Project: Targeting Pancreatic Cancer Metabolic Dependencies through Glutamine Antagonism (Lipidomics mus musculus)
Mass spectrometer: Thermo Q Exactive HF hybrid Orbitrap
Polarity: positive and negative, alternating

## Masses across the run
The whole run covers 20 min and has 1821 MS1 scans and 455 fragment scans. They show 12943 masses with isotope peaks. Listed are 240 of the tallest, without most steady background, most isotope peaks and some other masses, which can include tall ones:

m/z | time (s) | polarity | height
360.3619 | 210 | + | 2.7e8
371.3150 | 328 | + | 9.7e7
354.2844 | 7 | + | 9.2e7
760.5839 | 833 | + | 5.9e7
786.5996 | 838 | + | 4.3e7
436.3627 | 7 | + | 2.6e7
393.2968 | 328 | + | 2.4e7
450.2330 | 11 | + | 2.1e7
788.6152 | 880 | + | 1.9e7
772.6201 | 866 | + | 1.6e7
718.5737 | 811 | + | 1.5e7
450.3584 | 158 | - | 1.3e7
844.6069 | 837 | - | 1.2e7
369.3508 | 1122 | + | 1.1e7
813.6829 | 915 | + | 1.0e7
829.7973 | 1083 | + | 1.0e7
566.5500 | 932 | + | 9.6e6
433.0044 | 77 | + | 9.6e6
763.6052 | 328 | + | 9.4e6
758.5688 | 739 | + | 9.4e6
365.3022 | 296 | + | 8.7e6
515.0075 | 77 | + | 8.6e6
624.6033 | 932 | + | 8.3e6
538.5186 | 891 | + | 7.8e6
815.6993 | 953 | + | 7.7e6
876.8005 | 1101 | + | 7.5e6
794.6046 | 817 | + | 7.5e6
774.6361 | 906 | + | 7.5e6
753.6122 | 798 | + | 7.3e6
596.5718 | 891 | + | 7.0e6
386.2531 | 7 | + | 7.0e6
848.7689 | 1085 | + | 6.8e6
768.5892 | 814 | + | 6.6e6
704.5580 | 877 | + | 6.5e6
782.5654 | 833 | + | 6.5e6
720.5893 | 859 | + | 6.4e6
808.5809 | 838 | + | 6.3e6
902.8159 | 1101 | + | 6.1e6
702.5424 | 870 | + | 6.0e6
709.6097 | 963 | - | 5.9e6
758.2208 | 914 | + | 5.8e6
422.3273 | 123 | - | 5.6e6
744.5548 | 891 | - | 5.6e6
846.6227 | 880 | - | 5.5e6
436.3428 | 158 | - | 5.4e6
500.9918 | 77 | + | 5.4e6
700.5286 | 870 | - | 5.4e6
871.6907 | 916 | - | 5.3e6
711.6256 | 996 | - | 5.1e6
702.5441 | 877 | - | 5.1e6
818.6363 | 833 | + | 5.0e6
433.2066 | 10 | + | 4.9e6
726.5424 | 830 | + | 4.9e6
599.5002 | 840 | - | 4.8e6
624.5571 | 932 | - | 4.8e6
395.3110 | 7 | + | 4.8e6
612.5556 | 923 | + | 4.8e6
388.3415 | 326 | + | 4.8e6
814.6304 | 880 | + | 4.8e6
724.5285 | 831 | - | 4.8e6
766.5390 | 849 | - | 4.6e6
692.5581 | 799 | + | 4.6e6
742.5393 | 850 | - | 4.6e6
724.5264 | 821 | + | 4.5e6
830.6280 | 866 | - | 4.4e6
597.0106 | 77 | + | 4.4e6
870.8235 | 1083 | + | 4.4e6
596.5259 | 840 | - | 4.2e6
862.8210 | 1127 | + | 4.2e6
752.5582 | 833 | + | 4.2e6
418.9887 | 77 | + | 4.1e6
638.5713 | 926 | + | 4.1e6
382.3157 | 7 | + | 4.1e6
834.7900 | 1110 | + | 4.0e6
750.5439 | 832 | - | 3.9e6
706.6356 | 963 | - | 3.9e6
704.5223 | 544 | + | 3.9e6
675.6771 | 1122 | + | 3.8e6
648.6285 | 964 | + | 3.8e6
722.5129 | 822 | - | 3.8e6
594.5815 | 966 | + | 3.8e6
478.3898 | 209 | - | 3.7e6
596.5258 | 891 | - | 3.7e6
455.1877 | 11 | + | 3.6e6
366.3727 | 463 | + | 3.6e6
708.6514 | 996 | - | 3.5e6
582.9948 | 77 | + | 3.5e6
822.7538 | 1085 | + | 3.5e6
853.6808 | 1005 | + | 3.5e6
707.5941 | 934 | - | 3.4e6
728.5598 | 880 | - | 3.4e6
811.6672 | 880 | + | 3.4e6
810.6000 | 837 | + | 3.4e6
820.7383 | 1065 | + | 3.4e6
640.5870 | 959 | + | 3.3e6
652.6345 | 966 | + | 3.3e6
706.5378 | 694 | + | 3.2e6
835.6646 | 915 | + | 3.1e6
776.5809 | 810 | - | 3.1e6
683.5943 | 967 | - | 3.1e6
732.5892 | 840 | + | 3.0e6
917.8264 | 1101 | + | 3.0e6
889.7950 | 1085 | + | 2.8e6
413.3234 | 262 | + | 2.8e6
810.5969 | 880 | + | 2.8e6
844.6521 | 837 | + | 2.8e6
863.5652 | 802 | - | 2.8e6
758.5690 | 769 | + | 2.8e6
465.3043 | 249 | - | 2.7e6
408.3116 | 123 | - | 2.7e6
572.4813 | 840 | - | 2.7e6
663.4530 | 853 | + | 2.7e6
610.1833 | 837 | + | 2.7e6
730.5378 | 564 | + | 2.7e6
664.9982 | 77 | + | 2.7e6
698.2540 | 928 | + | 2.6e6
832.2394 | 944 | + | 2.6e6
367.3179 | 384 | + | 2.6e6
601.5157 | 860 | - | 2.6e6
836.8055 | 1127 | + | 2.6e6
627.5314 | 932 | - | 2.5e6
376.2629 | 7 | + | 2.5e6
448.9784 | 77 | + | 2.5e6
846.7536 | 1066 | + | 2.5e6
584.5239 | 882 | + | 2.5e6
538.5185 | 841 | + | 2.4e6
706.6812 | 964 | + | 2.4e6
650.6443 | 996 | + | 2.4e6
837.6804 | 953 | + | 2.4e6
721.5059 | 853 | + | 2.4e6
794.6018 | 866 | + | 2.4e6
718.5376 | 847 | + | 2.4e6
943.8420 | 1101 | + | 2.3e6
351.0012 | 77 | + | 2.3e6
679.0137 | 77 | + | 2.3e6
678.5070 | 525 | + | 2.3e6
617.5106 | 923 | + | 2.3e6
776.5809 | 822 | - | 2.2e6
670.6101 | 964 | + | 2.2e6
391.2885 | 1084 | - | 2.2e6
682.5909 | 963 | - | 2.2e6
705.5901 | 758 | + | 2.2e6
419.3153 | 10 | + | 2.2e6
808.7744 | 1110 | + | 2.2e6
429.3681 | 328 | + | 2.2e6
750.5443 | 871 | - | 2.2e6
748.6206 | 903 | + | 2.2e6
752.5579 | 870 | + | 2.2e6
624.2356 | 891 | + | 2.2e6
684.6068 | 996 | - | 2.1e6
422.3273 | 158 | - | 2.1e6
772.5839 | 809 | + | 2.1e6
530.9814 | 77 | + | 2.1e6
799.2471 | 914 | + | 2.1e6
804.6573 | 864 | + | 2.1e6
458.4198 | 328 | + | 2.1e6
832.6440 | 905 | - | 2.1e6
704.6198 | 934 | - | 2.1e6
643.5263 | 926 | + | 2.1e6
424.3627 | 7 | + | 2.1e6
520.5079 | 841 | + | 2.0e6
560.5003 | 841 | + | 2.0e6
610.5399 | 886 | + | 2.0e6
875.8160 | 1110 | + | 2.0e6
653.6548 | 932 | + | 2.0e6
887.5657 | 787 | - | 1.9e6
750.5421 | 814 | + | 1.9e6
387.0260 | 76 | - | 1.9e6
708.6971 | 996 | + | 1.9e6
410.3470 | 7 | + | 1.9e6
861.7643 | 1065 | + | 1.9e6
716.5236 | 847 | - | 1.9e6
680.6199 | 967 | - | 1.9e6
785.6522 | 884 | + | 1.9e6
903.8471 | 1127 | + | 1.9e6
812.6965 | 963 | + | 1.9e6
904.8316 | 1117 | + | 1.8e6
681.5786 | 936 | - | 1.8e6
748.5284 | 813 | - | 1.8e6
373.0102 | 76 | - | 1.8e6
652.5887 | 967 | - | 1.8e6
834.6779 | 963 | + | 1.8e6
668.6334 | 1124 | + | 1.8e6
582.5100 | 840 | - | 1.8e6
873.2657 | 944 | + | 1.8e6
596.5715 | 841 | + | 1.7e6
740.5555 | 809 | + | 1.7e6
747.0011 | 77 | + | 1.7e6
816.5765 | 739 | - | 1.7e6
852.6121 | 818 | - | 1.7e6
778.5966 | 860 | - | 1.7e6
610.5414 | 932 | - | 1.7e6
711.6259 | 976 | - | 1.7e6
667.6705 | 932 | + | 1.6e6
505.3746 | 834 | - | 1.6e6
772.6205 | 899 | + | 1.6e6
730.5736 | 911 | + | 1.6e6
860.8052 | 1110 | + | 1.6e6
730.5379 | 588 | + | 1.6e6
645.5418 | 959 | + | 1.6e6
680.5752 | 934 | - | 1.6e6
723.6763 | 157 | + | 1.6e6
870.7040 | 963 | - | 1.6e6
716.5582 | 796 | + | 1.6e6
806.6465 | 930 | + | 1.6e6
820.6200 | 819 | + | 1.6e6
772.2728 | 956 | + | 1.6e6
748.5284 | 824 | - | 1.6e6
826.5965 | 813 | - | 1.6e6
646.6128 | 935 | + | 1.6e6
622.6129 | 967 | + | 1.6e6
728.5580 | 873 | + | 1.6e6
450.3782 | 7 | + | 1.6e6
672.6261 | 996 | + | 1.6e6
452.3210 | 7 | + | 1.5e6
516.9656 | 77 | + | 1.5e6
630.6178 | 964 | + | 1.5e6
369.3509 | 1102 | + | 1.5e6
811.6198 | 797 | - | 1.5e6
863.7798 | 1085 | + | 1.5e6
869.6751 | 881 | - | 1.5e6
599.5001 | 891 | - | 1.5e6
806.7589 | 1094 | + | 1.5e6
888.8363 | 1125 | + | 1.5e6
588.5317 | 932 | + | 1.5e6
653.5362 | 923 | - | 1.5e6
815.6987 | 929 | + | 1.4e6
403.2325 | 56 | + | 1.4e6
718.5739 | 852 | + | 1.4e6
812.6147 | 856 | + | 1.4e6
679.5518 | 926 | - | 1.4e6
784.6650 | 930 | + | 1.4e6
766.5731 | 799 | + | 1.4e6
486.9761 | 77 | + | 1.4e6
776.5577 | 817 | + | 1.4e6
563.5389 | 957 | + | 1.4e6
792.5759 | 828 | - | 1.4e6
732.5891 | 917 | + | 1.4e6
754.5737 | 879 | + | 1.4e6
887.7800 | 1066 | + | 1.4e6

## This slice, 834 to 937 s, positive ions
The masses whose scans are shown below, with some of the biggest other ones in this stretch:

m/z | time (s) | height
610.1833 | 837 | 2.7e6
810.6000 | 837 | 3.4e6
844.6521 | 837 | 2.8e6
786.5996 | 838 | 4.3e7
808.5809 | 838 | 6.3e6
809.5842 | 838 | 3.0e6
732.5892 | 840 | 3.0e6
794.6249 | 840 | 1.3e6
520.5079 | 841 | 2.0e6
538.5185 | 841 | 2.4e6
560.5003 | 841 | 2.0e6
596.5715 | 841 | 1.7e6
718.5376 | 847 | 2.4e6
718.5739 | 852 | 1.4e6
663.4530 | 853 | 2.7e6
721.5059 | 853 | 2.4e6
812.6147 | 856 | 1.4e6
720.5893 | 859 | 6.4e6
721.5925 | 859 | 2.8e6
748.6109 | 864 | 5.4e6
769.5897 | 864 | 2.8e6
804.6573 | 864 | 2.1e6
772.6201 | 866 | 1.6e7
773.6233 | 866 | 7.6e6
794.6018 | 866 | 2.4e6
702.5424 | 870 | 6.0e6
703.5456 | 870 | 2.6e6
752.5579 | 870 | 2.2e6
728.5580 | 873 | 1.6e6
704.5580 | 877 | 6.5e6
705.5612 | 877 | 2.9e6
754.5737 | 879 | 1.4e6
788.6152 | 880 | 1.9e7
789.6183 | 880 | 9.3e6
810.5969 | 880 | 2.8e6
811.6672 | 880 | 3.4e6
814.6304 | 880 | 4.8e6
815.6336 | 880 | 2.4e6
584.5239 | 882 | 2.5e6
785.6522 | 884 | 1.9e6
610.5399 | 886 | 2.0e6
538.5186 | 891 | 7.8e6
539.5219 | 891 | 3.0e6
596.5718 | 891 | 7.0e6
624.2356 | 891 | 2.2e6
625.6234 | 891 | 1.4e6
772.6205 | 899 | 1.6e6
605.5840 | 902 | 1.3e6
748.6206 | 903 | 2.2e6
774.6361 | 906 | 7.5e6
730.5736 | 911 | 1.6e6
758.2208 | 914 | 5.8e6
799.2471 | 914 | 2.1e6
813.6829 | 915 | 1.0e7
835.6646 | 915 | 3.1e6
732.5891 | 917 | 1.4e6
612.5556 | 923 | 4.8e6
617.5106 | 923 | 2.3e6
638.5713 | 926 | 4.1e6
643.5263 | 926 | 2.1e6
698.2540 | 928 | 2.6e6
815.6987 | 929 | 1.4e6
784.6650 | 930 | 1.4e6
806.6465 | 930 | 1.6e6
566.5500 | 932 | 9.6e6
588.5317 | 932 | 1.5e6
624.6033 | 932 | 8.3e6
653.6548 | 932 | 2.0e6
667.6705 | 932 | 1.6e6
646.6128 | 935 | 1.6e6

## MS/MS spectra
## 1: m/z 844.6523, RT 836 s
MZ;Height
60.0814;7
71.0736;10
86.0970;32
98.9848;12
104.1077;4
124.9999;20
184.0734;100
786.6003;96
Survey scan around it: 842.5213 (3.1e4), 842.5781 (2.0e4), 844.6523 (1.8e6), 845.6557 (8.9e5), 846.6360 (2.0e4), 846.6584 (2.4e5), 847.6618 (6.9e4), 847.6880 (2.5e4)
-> Small ions: 86.0970 C5H12N+, 60.0814 C3H10N+. No formula scored well. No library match.

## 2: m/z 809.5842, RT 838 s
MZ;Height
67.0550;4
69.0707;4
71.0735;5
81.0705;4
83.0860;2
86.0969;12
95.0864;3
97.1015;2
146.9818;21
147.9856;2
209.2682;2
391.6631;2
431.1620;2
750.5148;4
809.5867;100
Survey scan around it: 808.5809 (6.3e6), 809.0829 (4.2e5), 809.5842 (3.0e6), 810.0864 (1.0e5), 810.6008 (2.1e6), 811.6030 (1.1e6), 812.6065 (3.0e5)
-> A weak lead: PC 36:2, C44H84NO8P, [M+Na]+. The selected precursor is its M+1 isotope peak.

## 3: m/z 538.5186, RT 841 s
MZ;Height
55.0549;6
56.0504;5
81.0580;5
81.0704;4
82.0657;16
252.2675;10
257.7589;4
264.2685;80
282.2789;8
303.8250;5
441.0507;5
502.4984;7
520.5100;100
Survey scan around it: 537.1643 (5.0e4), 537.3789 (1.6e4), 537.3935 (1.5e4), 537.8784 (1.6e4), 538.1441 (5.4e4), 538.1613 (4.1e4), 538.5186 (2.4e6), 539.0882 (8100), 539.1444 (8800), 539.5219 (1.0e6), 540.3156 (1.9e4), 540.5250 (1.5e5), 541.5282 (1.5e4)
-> Cer 18:1;O2/16:0, C34H67NO3, [M+H]+; ceramide by its class-specific fragments.
Peak assignments: 520.5100: C34H66NO2+ | 82.0657: C5H8N+ | 81.0704: C6H9+ | 56.0504: C3H6N+ | 55.0549: C4H7+

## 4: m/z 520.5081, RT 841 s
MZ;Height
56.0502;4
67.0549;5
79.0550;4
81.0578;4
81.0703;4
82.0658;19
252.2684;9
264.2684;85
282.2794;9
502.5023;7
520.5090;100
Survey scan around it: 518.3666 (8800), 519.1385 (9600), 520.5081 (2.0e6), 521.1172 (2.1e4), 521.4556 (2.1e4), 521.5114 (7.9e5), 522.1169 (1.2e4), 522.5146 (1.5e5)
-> Comes out with scan 3, and the two masses fit one molecule, C34H67NO3, as [M+H]+ there and [M+H-H2O]+ here. The ion is then C34H66NO2+.

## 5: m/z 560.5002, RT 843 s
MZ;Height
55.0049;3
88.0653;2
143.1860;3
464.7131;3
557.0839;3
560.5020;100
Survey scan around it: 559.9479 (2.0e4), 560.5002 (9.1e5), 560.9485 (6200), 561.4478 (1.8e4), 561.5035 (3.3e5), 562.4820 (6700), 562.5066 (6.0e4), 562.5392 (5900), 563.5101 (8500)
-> Elutes with scan 3, and together they fit one molecule, C34H67NO3, as [M+H]+ there and [M+Na]+ here. The ion is then C34H67NNaO3+.

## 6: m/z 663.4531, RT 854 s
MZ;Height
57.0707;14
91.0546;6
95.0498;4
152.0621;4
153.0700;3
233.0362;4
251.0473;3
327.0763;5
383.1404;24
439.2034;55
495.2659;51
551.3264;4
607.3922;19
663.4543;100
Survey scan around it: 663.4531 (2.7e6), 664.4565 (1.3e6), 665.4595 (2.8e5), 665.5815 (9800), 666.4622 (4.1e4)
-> Small ions: 95.0498 C6H7O+, 91.0546 C7H7+. No formula scored well. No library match.

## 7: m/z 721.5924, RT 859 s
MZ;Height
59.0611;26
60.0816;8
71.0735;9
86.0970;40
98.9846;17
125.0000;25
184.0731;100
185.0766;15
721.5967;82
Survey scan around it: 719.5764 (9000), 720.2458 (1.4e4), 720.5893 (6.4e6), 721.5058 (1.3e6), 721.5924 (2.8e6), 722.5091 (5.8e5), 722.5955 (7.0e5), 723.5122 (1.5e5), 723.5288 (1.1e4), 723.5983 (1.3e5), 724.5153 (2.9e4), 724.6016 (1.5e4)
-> Composition C40H83NO7P+; not identified further. Class: Glycerophospholipids. The selected precursor is its M+1 isotope peak.

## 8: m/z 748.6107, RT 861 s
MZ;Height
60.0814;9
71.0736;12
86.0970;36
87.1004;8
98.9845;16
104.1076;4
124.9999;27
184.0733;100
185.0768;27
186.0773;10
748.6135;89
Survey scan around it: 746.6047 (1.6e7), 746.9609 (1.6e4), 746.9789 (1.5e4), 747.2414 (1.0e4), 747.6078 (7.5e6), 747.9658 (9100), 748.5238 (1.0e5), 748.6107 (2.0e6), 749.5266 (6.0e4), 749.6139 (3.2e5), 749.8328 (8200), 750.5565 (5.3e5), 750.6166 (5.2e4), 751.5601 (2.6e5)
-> Small ions: 86.0970 C5H12N+, 60.0814 C3H10N+. No formula scored well. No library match.

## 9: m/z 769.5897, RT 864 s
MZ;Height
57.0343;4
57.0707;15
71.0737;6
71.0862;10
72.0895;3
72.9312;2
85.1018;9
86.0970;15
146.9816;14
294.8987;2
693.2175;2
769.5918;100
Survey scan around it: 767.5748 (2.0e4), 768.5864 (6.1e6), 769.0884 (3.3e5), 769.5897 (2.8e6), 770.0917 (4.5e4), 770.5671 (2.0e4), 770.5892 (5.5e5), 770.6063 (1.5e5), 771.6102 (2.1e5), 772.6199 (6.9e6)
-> A weak lead: PC O-34:1, C42H84NO7P, [M+Na]+. The selected precursor is its M+1 isotope peak.

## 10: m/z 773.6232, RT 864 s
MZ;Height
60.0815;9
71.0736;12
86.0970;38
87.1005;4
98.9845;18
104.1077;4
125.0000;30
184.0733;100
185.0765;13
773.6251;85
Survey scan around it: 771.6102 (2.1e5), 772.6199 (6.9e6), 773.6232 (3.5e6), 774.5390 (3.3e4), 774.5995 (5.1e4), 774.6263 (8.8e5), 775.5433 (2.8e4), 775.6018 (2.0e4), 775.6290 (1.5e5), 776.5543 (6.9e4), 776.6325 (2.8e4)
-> [M+H]+ of PC O-36:2, C44H86NO7P. The selected precursor is its M+1 isotope peak.

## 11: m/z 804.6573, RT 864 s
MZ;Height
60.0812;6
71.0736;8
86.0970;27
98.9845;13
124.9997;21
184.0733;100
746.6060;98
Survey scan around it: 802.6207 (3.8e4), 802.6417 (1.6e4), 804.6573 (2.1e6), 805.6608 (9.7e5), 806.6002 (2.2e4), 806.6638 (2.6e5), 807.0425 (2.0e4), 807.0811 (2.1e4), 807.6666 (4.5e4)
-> Small ions: 86.0970 C5H12N+, 60.0812 C3H10N+. No formula scored well. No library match.

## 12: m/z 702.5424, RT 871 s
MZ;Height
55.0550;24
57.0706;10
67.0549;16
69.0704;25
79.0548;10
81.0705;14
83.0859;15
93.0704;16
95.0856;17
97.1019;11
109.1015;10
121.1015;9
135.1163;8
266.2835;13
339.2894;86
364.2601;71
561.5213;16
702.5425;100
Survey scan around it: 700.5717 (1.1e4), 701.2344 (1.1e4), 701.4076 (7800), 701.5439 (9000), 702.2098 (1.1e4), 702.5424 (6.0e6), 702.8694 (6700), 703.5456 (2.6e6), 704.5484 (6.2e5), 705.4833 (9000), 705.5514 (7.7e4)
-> Composition C39H77NO7P+; not identified further.

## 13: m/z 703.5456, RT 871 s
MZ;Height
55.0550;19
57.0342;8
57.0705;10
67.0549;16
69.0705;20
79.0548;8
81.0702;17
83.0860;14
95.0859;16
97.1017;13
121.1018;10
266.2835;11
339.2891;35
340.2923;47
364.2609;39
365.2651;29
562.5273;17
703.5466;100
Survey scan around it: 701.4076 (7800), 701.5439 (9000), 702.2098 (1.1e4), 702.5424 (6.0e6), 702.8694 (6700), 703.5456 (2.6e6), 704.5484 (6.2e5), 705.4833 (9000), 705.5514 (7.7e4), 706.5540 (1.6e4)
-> Composition C39H77NO7P+; not identified further. Class: Glycerophospholipids. The selected precursor is its M+1 isotope peak.

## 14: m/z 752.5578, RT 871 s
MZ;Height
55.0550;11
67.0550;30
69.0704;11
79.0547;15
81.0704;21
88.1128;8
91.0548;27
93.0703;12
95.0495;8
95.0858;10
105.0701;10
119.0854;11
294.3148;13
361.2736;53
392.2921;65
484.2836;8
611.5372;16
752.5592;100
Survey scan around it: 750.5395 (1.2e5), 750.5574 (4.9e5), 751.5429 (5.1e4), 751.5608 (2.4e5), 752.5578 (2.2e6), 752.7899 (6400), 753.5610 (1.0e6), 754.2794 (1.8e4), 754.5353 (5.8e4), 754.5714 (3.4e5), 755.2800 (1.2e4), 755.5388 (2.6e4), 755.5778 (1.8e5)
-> Composition C43H79NO7P+; not identified further. Class: Glycerophospholipids.
Peak assignments: 752.5592: precursor | 484.2836: C25H43NO6P+ | 119.0854: C9H11+ | 105.0701: C8H9+ | 95.0858: C7H11+ | 95.0495: C6H7O+ | 93.0703: C7H9+ | 91.0548: C7H7+ | 88.1128: C5H14N+ | 81.0704: C6H9+ | 79.0547: C6H7+ | 69.0704: C5H9+ | 67.0550: C5H7+ | 55.0550: C4H7+

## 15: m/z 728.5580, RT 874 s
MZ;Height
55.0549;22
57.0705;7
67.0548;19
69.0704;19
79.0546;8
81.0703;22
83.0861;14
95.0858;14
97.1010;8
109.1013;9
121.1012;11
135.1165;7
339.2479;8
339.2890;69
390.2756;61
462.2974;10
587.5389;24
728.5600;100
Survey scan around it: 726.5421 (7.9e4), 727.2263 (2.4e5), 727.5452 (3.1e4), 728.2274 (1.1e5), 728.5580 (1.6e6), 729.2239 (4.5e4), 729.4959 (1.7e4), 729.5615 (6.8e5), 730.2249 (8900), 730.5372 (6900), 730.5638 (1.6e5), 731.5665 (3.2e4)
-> Composition C41H79NO7P+; not identified further.

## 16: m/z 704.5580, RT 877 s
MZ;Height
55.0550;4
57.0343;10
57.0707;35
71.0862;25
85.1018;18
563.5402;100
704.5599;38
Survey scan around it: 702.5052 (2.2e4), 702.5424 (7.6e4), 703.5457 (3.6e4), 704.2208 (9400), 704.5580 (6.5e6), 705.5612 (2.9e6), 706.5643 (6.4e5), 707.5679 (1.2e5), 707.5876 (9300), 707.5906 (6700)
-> Composition C39H79NO7P+; not identified further.

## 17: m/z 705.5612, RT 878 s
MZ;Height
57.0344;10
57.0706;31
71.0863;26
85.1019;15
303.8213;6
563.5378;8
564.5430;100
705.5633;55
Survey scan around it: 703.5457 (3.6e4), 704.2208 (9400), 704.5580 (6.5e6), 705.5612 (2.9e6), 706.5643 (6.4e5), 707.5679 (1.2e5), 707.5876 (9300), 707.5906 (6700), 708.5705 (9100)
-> Composition C39H79NO7P+; not identified further. Class: Glycerophospholipids. The selected precursor is its M+1 isotope peak.

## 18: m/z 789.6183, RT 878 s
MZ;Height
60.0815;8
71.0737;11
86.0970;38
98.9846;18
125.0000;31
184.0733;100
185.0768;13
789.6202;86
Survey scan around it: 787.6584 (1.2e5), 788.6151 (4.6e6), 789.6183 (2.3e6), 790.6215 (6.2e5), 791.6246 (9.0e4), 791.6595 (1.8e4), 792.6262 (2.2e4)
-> [M+H]+ of PC 36:1, C44H86NO8P. The selected precursor is its M+1 isotope peak.

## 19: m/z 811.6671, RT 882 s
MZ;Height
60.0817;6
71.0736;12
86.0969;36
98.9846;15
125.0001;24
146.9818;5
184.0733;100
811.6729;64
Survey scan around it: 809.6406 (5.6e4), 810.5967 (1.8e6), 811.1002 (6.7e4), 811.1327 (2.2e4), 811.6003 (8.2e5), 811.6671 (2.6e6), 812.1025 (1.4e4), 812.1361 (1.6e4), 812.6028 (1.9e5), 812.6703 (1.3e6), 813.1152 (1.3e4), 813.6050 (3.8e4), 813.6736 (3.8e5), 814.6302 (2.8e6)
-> Likely the lipid SM 42:3;O2 (C47H91N2O6P, [M+H]+).
Peak assignments: 811.6729: precursor | 184.0733: C5H15NO4P+ | 125.0001: C2H6O4P+ | 98.9846: H4O4P+ | 86.0969: C5H12N+ | 60.0817: C3H10N+

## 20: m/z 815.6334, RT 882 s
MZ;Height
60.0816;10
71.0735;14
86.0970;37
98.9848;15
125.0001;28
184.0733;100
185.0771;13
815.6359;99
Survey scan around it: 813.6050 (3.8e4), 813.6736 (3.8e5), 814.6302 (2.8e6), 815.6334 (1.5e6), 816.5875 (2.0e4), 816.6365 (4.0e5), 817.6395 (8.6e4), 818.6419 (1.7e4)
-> [M+H]+ of PC 38:2, C46H88NO8P. The selected precursor is its M+1 isotope peak.

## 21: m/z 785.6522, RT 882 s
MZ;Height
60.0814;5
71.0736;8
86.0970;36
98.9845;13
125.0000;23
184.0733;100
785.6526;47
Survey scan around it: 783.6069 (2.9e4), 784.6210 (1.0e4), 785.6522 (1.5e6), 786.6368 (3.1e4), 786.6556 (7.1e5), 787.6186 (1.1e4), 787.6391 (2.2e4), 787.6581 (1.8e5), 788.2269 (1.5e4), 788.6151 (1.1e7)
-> Lipid: SM 40:2;O2 (C45H89N2O6P, [M+H]+). Only the total of carbons and double bonds is known.
Peak assignments: 785.6526: precursor | 184.0733: C5H15NO4P+ | 125.0000: C2H6O4P+ | 98.9845: H4O4P+ | 86.0970: C5H12N+ | 60.0814: C3H10N+

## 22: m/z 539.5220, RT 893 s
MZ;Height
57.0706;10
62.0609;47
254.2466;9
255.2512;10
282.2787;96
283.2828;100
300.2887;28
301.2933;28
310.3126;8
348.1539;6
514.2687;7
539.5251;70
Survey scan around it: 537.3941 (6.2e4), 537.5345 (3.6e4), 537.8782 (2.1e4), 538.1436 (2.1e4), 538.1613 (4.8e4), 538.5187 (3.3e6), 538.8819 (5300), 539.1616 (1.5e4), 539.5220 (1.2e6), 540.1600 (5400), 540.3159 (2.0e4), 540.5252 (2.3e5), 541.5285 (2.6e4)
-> Composition C34H68NO3+; not identified further. The selected precursor is its M+1 isotope peak.

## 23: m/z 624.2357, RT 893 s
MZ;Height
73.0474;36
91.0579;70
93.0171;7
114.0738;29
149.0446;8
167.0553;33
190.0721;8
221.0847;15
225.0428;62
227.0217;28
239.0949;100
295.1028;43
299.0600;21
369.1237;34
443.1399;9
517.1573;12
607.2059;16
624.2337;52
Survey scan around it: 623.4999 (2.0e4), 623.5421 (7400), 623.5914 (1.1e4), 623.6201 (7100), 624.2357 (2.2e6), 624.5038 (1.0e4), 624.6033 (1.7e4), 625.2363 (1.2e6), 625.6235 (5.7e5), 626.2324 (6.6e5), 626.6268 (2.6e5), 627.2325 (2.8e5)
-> Reads as siloxane background ion.

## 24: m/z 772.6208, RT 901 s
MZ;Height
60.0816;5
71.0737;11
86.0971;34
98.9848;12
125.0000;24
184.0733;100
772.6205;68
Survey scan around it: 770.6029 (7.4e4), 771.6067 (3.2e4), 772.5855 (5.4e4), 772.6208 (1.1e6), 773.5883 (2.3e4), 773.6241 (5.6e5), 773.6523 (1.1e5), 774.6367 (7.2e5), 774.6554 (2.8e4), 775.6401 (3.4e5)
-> Lipid: PC O-36:2 (C44H86NO7P, [M+H]+).
Peak assignments: 772.6205: precursor | 184.0733: C5H15NO4P+ | 125.0000: C2H6O4P+ | 98.9848: H4O4P+ | 86.0971: C5H12N+ | 60.0816: C3H10N+

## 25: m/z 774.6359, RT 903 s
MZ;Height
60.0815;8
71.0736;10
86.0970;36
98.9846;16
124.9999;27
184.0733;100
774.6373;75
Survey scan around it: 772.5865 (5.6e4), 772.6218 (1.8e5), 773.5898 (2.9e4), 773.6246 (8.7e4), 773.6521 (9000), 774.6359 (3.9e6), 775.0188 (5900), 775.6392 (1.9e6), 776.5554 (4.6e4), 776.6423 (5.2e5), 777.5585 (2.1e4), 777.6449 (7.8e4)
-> [M+H]+ of PC O-36:1, C44H88NO7P (rule-based lipid annotation). Sum composition; the individual chains are not resolved.
Peak assignments: 774.6373: precursor | 184.0733: C5H15NO4P+ | 124.9999: C2H6O4P+ | 98.9846: H4O4P+ | 86.0970: C5H12N+ | 60.0815: C3H10N+

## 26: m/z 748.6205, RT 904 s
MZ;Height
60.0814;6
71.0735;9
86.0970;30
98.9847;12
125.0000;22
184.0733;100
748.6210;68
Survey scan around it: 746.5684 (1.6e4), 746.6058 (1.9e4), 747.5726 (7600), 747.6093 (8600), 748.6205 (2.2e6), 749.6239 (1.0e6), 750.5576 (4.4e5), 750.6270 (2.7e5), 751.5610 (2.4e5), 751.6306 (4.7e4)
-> Level 3: PC O-34:0 | C42H86NO7P | [M+H]+.
Peak assignments: 748.6210: precursor | 184.0733: C5H15NO4P+ | 125.0000: C2H6O4P+ | 98.9847: H4O4P+ | 86.0970: C5H12N+ | 60.0814: C3H10N+

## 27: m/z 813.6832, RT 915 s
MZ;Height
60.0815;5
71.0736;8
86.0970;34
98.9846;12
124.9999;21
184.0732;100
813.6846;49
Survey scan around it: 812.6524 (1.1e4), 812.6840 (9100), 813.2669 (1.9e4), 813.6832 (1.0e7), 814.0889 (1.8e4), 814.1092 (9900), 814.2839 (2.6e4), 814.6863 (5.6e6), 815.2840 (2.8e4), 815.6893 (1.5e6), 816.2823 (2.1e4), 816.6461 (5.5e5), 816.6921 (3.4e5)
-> Lipid: SM 42:2;O2 (C47H93N2O6P, [M+H]+).
Peak assignments: 813.6846: precursor | 184.0732: C5H15NO4P+ | 124.9999: C2H6O4P+ | 98.9846: H4O4P+ | 86.0970: C5H12N+ | 60.0815: C3H10N+

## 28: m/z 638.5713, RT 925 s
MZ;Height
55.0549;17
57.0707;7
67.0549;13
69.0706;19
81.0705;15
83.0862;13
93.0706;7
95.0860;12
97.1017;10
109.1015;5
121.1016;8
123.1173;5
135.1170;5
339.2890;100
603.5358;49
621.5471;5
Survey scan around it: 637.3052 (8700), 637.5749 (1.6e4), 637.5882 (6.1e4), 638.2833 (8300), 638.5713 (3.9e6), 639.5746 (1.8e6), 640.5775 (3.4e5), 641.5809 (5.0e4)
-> Fragments are those of a diacylglycerol. Mass fits DG 18:1_18:1, C39H72O5, as [M+NH4]+. Chain lengths come from the fragments; sn-positions and double-bond positions are open.
Peak assignments: 621.5471: C39H73O5+ | 603.5358: C39H71O4+ | 135.1170: C10H15+ | 123.1173: C9H15+ | 121.1016: C9H13+ | 109.1015: C8H13+ | 97.1017: C7H13+ | 95.0860: C7H11+ | 93.0706: C7H9+ | 83.0862: C6H11+ | 81.0705: C6H9+ | 69.0706: C5H9+ | 67.0549: C5H7+ | 57.0707: C4H9+ | 55.0549: C4H7+

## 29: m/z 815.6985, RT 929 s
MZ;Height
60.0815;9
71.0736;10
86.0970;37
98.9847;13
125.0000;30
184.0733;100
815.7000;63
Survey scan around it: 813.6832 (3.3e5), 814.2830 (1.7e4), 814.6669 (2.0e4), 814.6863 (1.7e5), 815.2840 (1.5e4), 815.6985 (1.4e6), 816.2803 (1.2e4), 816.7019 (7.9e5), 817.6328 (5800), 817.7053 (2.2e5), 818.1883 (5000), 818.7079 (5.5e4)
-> Fragments are those of a sphingomyelin. Mass fits SM 42:1;O2, C47H95N2O6P, as [M+H]+. Sum composition; the individual chains are not resolved.
Peak assignments: 815.7000: precursor | 184.0733: C5H15NO4P+ | 125.0000: C2H6O4P+ | 98.9847: H4O4P+ | 86.0970: C5H12N+ | 60.0815: C3H10N+

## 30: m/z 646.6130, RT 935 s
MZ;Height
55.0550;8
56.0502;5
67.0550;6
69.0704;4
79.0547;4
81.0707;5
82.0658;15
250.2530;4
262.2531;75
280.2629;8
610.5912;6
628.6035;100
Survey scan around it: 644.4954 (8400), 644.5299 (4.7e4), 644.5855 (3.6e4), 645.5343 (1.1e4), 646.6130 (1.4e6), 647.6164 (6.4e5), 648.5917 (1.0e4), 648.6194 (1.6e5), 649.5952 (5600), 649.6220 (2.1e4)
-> Composition C42H80NO3+; not identified further.

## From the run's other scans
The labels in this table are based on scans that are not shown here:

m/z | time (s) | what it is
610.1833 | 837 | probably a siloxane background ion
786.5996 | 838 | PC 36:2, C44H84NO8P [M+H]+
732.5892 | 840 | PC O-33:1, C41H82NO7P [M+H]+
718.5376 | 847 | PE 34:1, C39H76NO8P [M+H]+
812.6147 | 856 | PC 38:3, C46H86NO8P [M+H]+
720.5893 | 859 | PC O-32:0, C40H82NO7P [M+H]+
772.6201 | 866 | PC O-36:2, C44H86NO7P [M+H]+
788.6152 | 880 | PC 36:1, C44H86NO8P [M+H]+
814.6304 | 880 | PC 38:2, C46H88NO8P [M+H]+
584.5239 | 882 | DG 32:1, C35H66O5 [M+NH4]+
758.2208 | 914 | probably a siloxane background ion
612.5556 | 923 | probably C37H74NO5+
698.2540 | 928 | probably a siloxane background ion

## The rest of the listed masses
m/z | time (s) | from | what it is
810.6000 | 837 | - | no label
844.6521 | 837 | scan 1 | no label
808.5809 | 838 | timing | probably [M+Na]+ of the molecule that gives 786.5996 (PC 36:2)
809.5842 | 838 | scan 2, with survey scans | probably an isotope peak of 808.5809
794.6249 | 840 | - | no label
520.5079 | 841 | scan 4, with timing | probably [M+H-H2O]+ of the molecule that gives 538.5185 (Cer 18:1;O2/16:0)
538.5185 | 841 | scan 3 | Cer 18:1;O2/16:0, C34H67NO3 [M+H]+
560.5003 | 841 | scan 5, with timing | probably [M+Na]+ of the molecule that gives 538.5185 (Cer 18:1;O2/16:0)
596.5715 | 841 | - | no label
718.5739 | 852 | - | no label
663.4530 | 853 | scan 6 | no label
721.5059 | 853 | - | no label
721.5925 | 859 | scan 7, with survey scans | probably an isotope peak of 720.5893
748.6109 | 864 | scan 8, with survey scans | probably an isotope peak of 746.6050
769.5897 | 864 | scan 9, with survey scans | probably an isotope peak of 768.5864
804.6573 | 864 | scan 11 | no label
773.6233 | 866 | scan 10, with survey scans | probably an isotope peak of 772.6201
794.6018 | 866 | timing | probably [M+Na]+ of the molecule that gives 772.6201 (PC O-36:2)
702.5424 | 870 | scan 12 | probably C39H77NO7P+
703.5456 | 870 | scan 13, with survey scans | probably an isotope peak of 702.5424
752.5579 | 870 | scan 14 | C43H79NO7P+
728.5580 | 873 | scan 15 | probably C41H79NO7P+
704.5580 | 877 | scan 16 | probably C39H79NO7P+
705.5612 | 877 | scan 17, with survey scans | probably an isotope peak of 704.5580
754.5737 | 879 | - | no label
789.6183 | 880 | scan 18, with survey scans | probably an isotope peak of 788.6152
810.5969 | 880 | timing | probably [M+Na]+ of the molecule that gives 788.6152 (PC 36:1)
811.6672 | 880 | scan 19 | likely SM 42:3;O2, C47H91N2O6P [M+H]+
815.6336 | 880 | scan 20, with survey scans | probably an isotope peak of 814.6304
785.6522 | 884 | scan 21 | SM 40:2;O2, C45H89N2O6P [M+H]+
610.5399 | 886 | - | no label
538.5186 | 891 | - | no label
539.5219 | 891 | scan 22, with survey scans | probably an isotope peak of 538.5186
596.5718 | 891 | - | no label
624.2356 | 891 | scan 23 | probably a siloxane background ion
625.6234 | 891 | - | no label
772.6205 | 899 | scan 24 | PC O-36:2, C44H86NO7P [M+H]+
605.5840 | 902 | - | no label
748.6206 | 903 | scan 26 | PC O-34:0, C42H86NO7P [M+H]+
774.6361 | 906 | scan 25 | PC O-36:1, C44H88NO7P [M+H]+
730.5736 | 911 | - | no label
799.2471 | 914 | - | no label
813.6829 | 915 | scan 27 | SM 42:2;O2, C47H93N2O6P [M+H]+
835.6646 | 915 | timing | probably [M+Na]+ of the molecule that gives 813.6829 (SM 42:2;O2)
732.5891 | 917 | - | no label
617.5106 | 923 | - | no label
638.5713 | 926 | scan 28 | DG 18:1_18:1, C39H72O5 [M+NH4]+
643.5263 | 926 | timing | probably [M+Na]+ of the molecule that gives 638.5713 (DG 18:1_18:1)
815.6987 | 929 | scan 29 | SM 42:1;O2, C47H95N2O6P [M+H]+
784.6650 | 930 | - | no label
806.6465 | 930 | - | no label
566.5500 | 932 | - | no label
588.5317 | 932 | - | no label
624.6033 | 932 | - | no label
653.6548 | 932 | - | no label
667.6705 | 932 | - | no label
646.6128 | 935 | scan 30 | probably C42H80NO3+

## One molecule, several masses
- At 838 s, 2 masses probably come from one molecule, PC 36:2 (C44H84NO8P): 786.5996 [M+H]+ and 808.5809 [M+Na]+.
- At 841 s, 3 masses probably come from one molecule, Cer 18:1;O2/16:0 (C34H67NO3): 538.5185 [M+H]+, 560.5003 [M+Na]+ and 520.5079 [M+H-H2O]+.
- At 866 s, 2 masses probably come from one molecule, PC O-36:2 (C44H86NO7P): 772.6201 [M+H]+ and 794.6018 [M+Na]+.
- At 880 s, 2 masses probably come from one molecule, PC 36:1 (C44H86NO8P): 788.6152 [M+H]+ and 810.5969 [M+Na]+.
- At 915 s, 2 masses probably come from one molecule, SM 42:2;O2 (C47H93N2O6P): 813.6829 [M+H]+ and 835.6646 [M+Na]+.
- At 926 s, 2 masses probably come from one molecule, DG 18:1_18:1 (C39H72O5): 638.5713 [M+NH4]+ and 643.5263 [M+Na]+.